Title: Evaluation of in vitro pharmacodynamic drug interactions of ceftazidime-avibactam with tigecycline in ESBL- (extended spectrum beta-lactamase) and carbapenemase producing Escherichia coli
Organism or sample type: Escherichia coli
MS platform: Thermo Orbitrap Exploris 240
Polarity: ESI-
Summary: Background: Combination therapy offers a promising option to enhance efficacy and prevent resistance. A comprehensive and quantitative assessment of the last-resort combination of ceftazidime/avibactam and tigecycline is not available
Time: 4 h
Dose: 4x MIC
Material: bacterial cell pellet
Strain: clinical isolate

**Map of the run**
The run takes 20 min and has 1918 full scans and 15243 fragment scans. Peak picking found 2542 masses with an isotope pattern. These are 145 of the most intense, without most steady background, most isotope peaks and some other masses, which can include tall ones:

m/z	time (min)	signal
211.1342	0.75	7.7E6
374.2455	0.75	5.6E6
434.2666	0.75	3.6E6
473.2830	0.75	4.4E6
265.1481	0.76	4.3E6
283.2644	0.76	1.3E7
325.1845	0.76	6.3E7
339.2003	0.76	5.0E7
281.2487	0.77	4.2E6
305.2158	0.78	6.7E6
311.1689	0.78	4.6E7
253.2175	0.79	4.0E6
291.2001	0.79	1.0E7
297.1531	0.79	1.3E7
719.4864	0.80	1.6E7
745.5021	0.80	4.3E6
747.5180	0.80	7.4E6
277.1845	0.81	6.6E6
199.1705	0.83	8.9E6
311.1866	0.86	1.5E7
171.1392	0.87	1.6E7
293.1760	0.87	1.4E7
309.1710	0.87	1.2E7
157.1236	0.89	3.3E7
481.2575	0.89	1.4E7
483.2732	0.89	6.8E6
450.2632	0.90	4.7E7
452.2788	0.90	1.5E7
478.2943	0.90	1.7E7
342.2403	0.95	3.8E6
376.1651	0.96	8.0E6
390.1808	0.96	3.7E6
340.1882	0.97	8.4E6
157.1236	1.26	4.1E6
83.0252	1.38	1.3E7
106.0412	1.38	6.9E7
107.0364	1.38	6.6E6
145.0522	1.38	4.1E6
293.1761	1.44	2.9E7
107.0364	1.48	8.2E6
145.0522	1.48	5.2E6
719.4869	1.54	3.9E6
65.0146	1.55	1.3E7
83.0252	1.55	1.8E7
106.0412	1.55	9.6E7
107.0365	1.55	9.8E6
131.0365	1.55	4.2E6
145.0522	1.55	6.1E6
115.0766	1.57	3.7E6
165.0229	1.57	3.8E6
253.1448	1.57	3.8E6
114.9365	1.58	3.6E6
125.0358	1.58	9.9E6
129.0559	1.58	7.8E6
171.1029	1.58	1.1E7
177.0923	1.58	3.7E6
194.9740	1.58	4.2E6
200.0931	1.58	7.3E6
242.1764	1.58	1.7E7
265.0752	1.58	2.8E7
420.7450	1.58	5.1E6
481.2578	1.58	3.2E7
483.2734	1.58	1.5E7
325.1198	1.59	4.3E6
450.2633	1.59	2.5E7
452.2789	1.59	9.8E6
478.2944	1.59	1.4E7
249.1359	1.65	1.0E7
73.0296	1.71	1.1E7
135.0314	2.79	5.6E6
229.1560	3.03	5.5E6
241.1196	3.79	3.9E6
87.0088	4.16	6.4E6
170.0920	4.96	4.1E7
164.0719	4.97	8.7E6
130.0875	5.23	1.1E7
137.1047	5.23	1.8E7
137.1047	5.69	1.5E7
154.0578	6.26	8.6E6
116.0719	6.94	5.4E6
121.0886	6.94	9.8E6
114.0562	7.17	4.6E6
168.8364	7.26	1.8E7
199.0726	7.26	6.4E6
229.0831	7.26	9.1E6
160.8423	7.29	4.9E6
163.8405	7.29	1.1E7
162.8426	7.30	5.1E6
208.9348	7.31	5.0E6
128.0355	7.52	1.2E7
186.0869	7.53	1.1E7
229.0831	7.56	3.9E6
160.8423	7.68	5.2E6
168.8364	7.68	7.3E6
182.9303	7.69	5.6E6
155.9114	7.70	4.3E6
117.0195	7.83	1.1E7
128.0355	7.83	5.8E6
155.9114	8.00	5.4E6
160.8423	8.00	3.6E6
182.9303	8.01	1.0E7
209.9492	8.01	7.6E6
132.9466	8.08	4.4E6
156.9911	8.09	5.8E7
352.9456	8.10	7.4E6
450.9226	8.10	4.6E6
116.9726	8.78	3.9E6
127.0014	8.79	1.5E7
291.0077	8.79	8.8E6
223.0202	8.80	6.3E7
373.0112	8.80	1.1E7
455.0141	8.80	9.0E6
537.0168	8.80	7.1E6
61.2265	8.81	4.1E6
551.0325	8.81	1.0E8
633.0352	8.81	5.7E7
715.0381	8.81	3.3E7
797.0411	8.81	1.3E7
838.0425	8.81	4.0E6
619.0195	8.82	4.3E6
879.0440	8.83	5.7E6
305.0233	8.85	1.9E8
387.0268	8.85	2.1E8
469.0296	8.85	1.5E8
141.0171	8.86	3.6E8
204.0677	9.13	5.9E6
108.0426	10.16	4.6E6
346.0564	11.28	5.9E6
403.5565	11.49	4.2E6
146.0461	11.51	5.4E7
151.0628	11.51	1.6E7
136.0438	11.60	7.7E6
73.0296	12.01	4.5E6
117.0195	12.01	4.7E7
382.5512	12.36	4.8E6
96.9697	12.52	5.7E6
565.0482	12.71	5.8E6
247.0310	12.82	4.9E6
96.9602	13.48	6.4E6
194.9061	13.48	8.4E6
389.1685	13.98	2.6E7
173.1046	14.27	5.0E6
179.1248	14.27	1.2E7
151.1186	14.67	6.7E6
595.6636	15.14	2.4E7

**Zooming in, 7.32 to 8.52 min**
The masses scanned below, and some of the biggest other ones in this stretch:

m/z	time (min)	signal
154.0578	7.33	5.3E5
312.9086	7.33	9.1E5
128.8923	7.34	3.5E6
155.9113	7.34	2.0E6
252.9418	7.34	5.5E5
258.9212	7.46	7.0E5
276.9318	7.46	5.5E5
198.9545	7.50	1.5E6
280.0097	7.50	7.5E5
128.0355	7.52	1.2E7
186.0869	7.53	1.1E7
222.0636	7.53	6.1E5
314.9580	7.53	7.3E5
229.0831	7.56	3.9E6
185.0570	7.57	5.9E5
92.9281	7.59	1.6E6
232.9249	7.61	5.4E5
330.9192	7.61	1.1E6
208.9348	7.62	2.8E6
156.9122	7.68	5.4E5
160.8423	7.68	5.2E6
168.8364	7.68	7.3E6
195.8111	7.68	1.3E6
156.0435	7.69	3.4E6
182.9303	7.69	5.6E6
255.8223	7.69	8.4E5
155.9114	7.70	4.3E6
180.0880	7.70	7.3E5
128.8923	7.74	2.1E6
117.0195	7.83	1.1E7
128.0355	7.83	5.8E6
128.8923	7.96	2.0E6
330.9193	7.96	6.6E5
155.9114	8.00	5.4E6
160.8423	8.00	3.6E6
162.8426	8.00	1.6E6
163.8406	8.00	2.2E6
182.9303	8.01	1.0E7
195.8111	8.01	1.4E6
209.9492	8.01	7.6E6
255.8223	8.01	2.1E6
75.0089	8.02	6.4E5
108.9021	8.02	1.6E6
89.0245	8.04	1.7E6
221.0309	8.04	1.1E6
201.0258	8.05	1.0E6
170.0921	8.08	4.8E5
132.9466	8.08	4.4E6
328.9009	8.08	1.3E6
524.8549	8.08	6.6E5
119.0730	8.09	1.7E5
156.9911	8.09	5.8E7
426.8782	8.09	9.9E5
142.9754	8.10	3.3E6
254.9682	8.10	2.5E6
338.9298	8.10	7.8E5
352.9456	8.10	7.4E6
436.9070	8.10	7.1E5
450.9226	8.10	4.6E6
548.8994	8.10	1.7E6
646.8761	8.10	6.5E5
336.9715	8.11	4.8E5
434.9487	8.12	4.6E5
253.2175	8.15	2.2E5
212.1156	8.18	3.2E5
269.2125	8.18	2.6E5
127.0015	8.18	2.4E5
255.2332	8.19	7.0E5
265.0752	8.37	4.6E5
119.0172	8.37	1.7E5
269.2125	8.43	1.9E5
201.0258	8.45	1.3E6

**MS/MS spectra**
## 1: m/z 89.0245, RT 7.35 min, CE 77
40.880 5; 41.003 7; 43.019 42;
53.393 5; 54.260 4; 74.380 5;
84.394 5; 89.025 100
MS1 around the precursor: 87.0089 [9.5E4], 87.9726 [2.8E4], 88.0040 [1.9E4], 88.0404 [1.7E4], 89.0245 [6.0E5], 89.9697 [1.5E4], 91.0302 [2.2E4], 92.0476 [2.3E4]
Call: Ion formula C3H5O3-; adduct and structure open.
Peak formulas, by exact mass:
  41.003 C2HO- loss of CH4O2
  43.019 C2H3O- loss of CH2O2
  89.025 precursor

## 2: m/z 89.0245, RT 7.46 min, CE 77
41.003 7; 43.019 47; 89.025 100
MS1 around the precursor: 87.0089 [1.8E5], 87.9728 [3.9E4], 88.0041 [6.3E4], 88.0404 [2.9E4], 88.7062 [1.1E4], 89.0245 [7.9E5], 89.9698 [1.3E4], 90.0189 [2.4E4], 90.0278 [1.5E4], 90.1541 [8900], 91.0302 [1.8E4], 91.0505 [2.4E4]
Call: Ion formula C3H5O3-; adduct and structure open.
Peak formulas, by exact mass:
  41.003 C2HO- loss of CH4O2
  43.019 C2H3O- loss of CH2O2
  89.025 precursor

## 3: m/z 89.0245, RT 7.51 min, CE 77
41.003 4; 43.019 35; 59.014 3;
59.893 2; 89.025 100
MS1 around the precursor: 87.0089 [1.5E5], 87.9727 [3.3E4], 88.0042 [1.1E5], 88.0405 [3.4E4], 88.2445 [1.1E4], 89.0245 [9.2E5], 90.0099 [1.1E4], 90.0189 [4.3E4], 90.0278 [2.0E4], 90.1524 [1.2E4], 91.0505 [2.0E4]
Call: Ion formula C3H5O3-; adduct and structure open.
Peak formulas, by exact mass:
  41.003 C2HO- loss of CH4O2
  43.019 C2H3O- loss of CH2O2
  59.014 C2H3O2- loss of CH2O
  89.025 precursor

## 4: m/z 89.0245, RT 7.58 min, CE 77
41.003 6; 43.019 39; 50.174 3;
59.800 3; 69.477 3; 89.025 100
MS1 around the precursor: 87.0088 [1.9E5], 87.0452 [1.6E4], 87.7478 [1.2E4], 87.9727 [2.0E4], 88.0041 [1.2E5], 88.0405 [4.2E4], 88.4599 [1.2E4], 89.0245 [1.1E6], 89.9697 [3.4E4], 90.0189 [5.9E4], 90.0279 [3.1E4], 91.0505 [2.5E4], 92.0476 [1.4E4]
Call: Ion formula C3H5O3-; adduct and structure open.
Peak formulas, by exact mass:
  41.003 C2HO- loss of CH4O2
  43.019 C2H3O- loss of CH2O2
  89.025 precursor

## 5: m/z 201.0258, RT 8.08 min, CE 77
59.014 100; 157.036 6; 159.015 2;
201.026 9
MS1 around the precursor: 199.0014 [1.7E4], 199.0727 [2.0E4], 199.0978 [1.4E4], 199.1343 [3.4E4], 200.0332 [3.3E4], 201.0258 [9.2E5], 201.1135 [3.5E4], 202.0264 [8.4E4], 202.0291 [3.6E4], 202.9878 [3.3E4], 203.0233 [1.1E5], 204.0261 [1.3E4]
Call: Candidate ion formulas, none certain: C5H13O4S2- 0.14.

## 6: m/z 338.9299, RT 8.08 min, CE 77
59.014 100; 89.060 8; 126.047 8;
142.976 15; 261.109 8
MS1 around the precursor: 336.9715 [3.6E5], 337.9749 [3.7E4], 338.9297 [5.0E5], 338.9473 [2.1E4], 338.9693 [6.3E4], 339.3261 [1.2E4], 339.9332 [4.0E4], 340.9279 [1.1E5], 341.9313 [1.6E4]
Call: Reads as salt cluster ion (C5H10O10PK2-). This scan alone may not settle the call.

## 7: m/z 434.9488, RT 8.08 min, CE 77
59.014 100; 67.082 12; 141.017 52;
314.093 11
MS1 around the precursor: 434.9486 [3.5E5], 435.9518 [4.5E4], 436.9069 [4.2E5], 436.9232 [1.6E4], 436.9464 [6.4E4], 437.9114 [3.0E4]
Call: Reads as salt cluster ion (C8H15O12PNaK2-).

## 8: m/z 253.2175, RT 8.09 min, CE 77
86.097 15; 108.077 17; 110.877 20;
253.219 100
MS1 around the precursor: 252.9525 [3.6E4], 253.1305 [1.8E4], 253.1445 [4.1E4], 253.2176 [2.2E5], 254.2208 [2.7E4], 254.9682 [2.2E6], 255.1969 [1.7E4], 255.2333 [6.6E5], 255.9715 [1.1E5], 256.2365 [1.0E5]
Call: Ion formula C16H29O2-; adduct and structure open.

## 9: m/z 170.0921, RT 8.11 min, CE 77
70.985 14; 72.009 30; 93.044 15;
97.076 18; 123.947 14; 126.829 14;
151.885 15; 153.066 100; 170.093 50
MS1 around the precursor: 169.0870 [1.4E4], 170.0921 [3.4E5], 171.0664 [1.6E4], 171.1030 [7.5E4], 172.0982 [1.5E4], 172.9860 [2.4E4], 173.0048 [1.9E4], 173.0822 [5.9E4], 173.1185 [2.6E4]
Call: Mass differences fit NH3 to 153.066.

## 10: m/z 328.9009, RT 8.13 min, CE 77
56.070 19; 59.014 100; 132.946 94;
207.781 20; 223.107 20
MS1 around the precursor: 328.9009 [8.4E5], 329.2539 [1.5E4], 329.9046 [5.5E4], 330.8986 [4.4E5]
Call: Reads as salt cluster ion (C4H9O8ClPK2-). This scan alone may not settle the call.

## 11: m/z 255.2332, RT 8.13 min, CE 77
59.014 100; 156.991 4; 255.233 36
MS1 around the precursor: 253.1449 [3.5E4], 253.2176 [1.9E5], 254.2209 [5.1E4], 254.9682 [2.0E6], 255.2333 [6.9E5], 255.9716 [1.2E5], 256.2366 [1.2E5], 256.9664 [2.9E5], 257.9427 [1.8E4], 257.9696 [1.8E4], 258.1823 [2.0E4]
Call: Likely formula C16H32O2 ([M-H]-, ion C16H31O2-). The spectrum may be mixed.
Peak formulas, by exact mass:
  59.014 C2H3O2-
  255.233 precursor
Candidates for C16H32O2 [M-H]-, with the chance of each:
  Tetradecyl acetate, CCCCCCCCCCCCCCOC(C)=O 0.28
  tetradecan-2-yl acetate, CCCCCCCCCCCCC(C)OC(C)=O 0.05
  tetradecan-7-yl acetate, CCCCCCCC(CCCCCC)OC(C)=O 0.04
  something else 0.63

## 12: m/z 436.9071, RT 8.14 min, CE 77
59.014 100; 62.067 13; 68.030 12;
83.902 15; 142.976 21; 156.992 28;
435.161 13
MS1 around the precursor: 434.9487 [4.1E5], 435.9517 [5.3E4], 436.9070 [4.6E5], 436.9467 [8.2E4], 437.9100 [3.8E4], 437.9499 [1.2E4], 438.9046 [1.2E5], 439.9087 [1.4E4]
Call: Reads as salt cluster ion (C5H7O14PNa5-).

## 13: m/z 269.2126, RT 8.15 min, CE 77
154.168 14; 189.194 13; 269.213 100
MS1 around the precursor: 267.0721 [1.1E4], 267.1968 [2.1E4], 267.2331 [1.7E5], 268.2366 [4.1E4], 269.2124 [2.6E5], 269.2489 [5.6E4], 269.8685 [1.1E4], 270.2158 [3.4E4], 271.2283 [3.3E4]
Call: Ion formula probably C16H29O3-. This scan alone may not settle the call.

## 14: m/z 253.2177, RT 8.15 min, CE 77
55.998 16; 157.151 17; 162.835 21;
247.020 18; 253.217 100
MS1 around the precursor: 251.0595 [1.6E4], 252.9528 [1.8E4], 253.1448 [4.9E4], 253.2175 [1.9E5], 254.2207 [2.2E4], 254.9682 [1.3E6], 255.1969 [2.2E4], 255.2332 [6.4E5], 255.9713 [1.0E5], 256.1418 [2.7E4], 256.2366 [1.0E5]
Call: Ion formula C16H29O2-; adduct and structure open.

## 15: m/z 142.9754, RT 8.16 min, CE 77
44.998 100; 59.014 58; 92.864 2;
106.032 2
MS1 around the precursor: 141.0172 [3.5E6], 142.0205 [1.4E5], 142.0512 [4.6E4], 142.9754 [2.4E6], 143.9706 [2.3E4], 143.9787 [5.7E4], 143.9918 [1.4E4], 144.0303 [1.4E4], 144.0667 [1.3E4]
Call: Reads as salt cluster ion (C3H4O4K-).

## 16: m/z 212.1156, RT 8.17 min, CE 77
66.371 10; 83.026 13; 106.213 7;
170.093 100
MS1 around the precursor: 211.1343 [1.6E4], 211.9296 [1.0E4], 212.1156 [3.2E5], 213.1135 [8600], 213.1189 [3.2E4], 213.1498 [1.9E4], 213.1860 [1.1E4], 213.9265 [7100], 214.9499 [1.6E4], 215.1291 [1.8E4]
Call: Likely formula C8H15N5O2 ([M-H]-, ion C8H14N5O2-).
Peak formulas, by exact mass:
  83.026 C3H3N2O-
  170.093 C7H12N3O2- loss of CH2N2

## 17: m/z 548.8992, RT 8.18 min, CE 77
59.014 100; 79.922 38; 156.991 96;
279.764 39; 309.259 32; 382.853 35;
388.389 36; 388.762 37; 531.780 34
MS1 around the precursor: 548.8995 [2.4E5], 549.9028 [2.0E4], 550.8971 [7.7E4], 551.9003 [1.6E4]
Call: Reads as salt cluster ion (C6H12O18P2Na5-). This scan alone may not settle the call.

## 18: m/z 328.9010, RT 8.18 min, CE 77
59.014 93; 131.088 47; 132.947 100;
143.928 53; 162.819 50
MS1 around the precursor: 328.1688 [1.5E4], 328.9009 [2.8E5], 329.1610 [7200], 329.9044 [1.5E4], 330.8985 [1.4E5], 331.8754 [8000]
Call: Reads as salt cluster ion (C4H9O8ClPK2-). This scan alone may not settle the call.

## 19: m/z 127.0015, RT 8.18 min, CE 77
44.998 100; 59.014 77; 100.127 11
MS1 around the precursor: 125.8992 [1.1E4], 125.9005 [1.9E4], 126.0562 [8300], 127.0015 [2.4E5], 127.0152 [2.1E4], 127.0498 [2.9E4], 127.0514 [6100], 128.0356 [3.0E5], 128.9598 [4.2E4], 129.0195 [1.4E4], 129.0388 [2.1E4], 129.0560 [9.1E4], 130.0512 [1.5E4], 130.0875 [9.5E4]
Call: Reads as salt cluster ion (C3H4O4Na-). This scan alone may not settle the call.

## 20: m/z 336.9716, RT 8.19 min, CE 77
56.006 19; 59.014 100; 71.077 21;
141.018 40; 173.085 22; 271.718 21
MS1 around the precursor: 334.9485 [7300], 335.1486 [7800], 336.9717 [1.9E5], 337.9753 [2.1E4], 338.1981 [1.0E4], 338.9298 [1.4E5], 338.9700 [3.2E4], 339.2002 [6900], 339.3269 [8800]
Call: Reads as salt cluster ion (C8H12O8NaK2-). This scan alone may not settle the call.

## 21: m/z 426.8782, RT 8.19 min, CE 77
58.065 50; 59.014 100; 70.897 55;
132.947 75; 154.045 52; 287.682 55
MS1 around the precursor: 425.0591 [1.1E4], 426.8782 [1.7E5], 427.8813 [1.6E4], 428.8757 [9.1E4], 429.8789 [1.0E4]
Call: Ion formula probably C16H6BrCl2O5-. This scan alone may not settle the call. Much of the strong signal is not assigned to this ion.

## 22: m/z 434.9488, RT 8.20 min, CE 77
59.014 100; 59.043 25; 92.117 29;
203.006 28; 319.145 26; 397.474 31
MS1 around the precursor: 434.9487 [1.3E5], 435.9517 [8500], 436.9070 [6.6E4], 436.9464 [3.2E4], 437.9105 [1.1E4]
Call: Reads as salt cluster ion (C8H15O12PNaK2-). This scan alone may not settle the call.

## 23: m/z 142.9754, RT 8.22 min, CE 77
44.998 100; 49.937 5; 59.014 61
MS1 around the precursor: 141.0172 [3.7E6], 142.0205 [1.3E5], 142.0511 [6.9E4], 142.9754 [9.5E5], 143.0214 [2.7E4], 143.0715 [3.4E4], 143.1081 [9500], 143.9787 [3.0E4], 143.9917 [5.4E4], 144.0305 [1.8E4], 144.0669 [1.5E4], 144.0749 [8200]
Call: Reads as salt cluster ion (C3H4O4K-).

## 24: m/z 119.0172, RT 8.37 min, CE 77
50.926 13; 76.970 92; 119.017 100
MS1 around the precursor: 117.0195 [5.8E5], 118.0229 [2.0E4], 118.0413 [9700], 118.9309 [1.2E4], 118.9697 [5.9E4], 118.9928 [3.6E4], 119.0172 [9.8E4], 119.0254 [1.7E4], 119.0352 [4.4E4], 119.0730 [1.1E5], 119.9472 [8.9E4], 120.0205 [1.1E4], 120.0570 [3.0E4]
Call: Ion formula C4H7O2S-; adduct and structure open. This scan alone may not settle the call. The spectrum may be mixed.
Peak formulas, by exact mass:
  76.970 CHO2S- loss of C3H6
  119.017 precursor
Candidates for C4H8O2S [M-H]-, with the chance of each:
  4-sulfanylbutanoic acid, O=C(O)CCCS 0.22
  something else 0.78

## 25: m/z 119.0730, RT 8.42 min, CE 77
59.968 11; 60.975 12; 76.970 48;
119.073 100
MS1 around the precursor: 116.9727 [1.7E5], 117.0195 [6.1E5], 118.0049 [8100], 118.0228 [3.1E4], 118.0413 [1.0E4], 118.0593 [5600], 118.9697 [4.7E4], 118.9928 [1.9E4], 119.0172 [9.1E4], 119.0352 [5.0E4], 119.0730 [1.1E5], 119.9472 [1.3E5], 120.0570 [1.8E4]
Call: Reads as inorganic or metal-containing ion. The spectrum may be mixed.

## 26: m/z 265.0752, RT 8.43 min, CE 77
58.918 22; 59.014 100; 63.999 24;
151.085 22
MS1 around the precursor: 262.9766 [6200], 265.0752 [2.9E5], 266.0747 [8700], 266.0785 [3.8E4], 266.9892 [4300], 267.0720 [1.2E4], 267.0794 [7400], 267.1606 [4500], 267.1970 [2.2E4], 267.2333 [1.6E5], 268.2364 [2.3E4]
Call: Ion formula probably C10H17O6S-. This scan alone may not settle the call.
Peak formulas, by exact mass:
  59.014 C2H3O2-

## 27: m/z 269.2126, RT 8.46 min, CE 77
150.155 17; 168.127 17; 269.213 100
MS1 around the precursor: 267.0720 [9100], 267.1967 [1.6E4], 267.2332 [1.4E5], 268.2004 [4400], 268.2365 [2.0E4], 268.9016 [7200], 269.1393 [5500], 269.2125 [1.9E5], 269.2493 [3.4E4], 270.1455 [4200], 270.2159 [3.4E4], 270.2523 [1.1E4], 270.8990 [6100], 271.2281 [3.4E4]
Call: Ion formula probably C16H29O3-. This scan alone may not settle the call.

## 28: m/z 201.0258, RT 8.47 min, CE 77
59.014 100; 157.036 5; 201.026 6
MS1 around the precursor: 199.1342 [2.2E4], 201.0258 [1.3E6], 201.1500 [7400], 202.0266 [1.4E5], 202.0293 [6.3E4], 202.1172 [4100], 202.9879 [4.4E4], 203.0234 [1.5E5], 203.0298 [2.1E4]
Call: Candidate ion formulas, none certain: C5H13O4S2- 0.18.

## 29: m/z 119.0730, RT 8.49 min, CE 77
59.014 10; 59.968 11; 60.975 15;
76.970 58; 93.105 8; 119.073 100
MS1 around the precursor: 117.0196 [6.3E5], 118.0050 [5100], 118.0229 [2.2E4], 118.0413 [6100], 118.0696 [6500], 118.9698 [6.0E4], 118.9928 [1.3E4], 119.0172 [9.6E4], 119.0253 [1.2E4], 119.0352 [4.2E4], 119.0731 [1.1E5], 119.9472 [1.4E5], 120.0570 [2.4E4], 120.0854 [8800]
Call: Reads as inorganic or metal-containing ion. This scan alone may not settle the call. The spectrum may be mixed.

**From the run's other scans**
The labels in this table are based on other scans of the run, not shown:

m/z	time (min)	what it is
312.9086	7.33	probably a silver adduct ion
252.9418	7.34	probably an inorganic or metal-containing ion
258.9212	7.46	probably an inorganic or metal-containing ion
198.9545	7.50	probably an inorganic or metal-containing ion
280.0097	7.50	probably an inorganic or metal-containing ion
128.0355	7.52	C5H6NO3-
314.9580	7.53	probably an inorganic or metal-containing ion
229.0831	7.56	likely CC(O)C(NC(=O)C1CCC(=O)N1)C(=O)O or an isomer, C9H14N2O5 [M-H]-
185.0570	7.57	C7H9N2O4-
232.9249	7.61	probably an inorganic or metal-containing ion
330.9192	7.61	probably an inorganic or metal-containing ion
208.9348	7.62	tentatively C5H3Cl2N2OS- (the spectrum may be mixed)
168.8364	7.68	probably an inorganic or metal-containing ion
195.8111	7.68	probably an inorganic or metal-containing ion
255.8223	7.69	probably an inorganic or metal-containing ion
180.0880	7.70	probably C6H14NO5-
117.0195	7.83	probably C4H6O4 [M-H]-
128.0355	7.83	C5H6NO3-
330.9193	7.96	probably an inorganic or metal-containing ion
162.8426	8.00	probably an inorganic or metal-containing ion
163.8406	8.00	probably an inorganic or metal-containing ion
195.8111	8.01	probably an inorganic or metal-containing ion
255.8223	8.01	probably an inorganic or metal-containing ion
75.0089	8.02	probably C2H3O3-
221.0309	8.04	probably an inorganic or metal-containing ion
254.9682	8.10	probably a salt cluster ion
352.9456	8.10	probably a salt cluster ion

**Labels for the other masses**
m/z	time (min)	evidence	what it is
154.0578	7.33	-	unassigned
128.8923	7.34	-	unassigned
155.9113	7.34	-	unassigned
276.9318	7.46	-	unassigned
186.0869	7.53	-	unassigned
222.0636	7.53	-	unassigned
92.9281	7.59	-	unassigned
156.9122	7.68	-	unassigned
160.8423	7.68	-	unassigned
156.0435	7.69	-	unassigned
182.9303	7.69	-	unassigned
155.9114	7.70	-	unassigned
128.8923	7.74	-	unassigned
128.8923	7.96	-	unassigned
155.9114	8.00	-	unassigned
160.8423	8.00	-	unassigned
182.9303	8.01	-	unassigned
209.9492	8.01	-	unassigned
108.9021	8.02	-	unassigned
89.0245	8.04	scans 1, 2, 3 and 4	C3H5O3-
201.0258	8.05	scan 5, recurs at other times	unassigned (perhaps background, or a peak's tail)
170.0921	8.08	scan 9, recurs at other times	unassigned (perhaps background, or a peak's tail)
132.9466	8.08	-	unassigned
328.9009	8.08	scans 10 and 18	probably a salt cluster ion
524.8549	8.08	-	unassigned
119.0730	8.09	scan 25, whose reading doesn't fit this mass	unassigned
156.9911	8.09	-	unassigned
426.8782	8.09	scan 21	tentatively C16H6BrCl2O5- (the spectrum may be mixed), which with 436.9070 and 450.9226 fits [M+Cl]- of C16H6BrClO5
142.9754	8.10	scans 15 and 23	probably a salt cluster ion
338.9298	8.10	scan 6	probably a salt cluster ion
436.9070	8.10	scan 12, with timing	probably [M+HCOO]- of the molecule that gives 426.8782 (tentatively C16H6BrClO5)
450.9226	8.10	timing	probably [M+CH3COO]- of the molecule that gives 426.8782 (tentatively C16H6BrClO5)
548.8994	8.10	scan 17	probably a salt cluster ion
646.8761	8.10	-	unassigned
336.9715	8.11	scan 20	probably a salt cluster ion
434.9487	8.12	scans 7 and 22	probably a salt cluster ion
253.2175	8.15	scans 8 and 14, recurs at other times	probably C16H29O2- (perhaps background, or a peak's tail)
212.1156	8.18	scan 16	probably C8H15N5O2 [M-H]-
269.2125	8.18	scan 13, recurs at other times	tentatively C16H29O3- (perhaps background, or a peak's tail)
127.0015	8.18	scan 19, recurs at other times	probably a salt cluster ion (perhaps background, or a peak's tail)
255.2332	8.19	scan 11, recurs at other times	probably C16H32O2 [M-H]- (the spectrum may be mixed) (perhaps background, or a peak's tail)
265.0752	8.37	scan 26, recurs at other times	tentatively C10H17O6S- (perhaps background, or a peak's tail)
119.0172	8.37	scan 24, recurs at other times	probably C4H7O2S- (the spectrum may be mixed) (perhaps background, or a peak's tail)
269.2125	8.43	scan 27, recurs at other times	tentatively C16H29O3- (perhaps background, or a peak's tail)
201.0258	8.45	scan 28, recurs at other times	unassigned (perhaps background, or a peak's tail)

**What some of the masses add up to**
- At 8.09 min, 3 masses probably come from one molecule, C16H6BrClO5: 426.8782 [M+Cl]-, 436.9070 [M+HCOO]- and 450.9226 [M+CH3COO]-.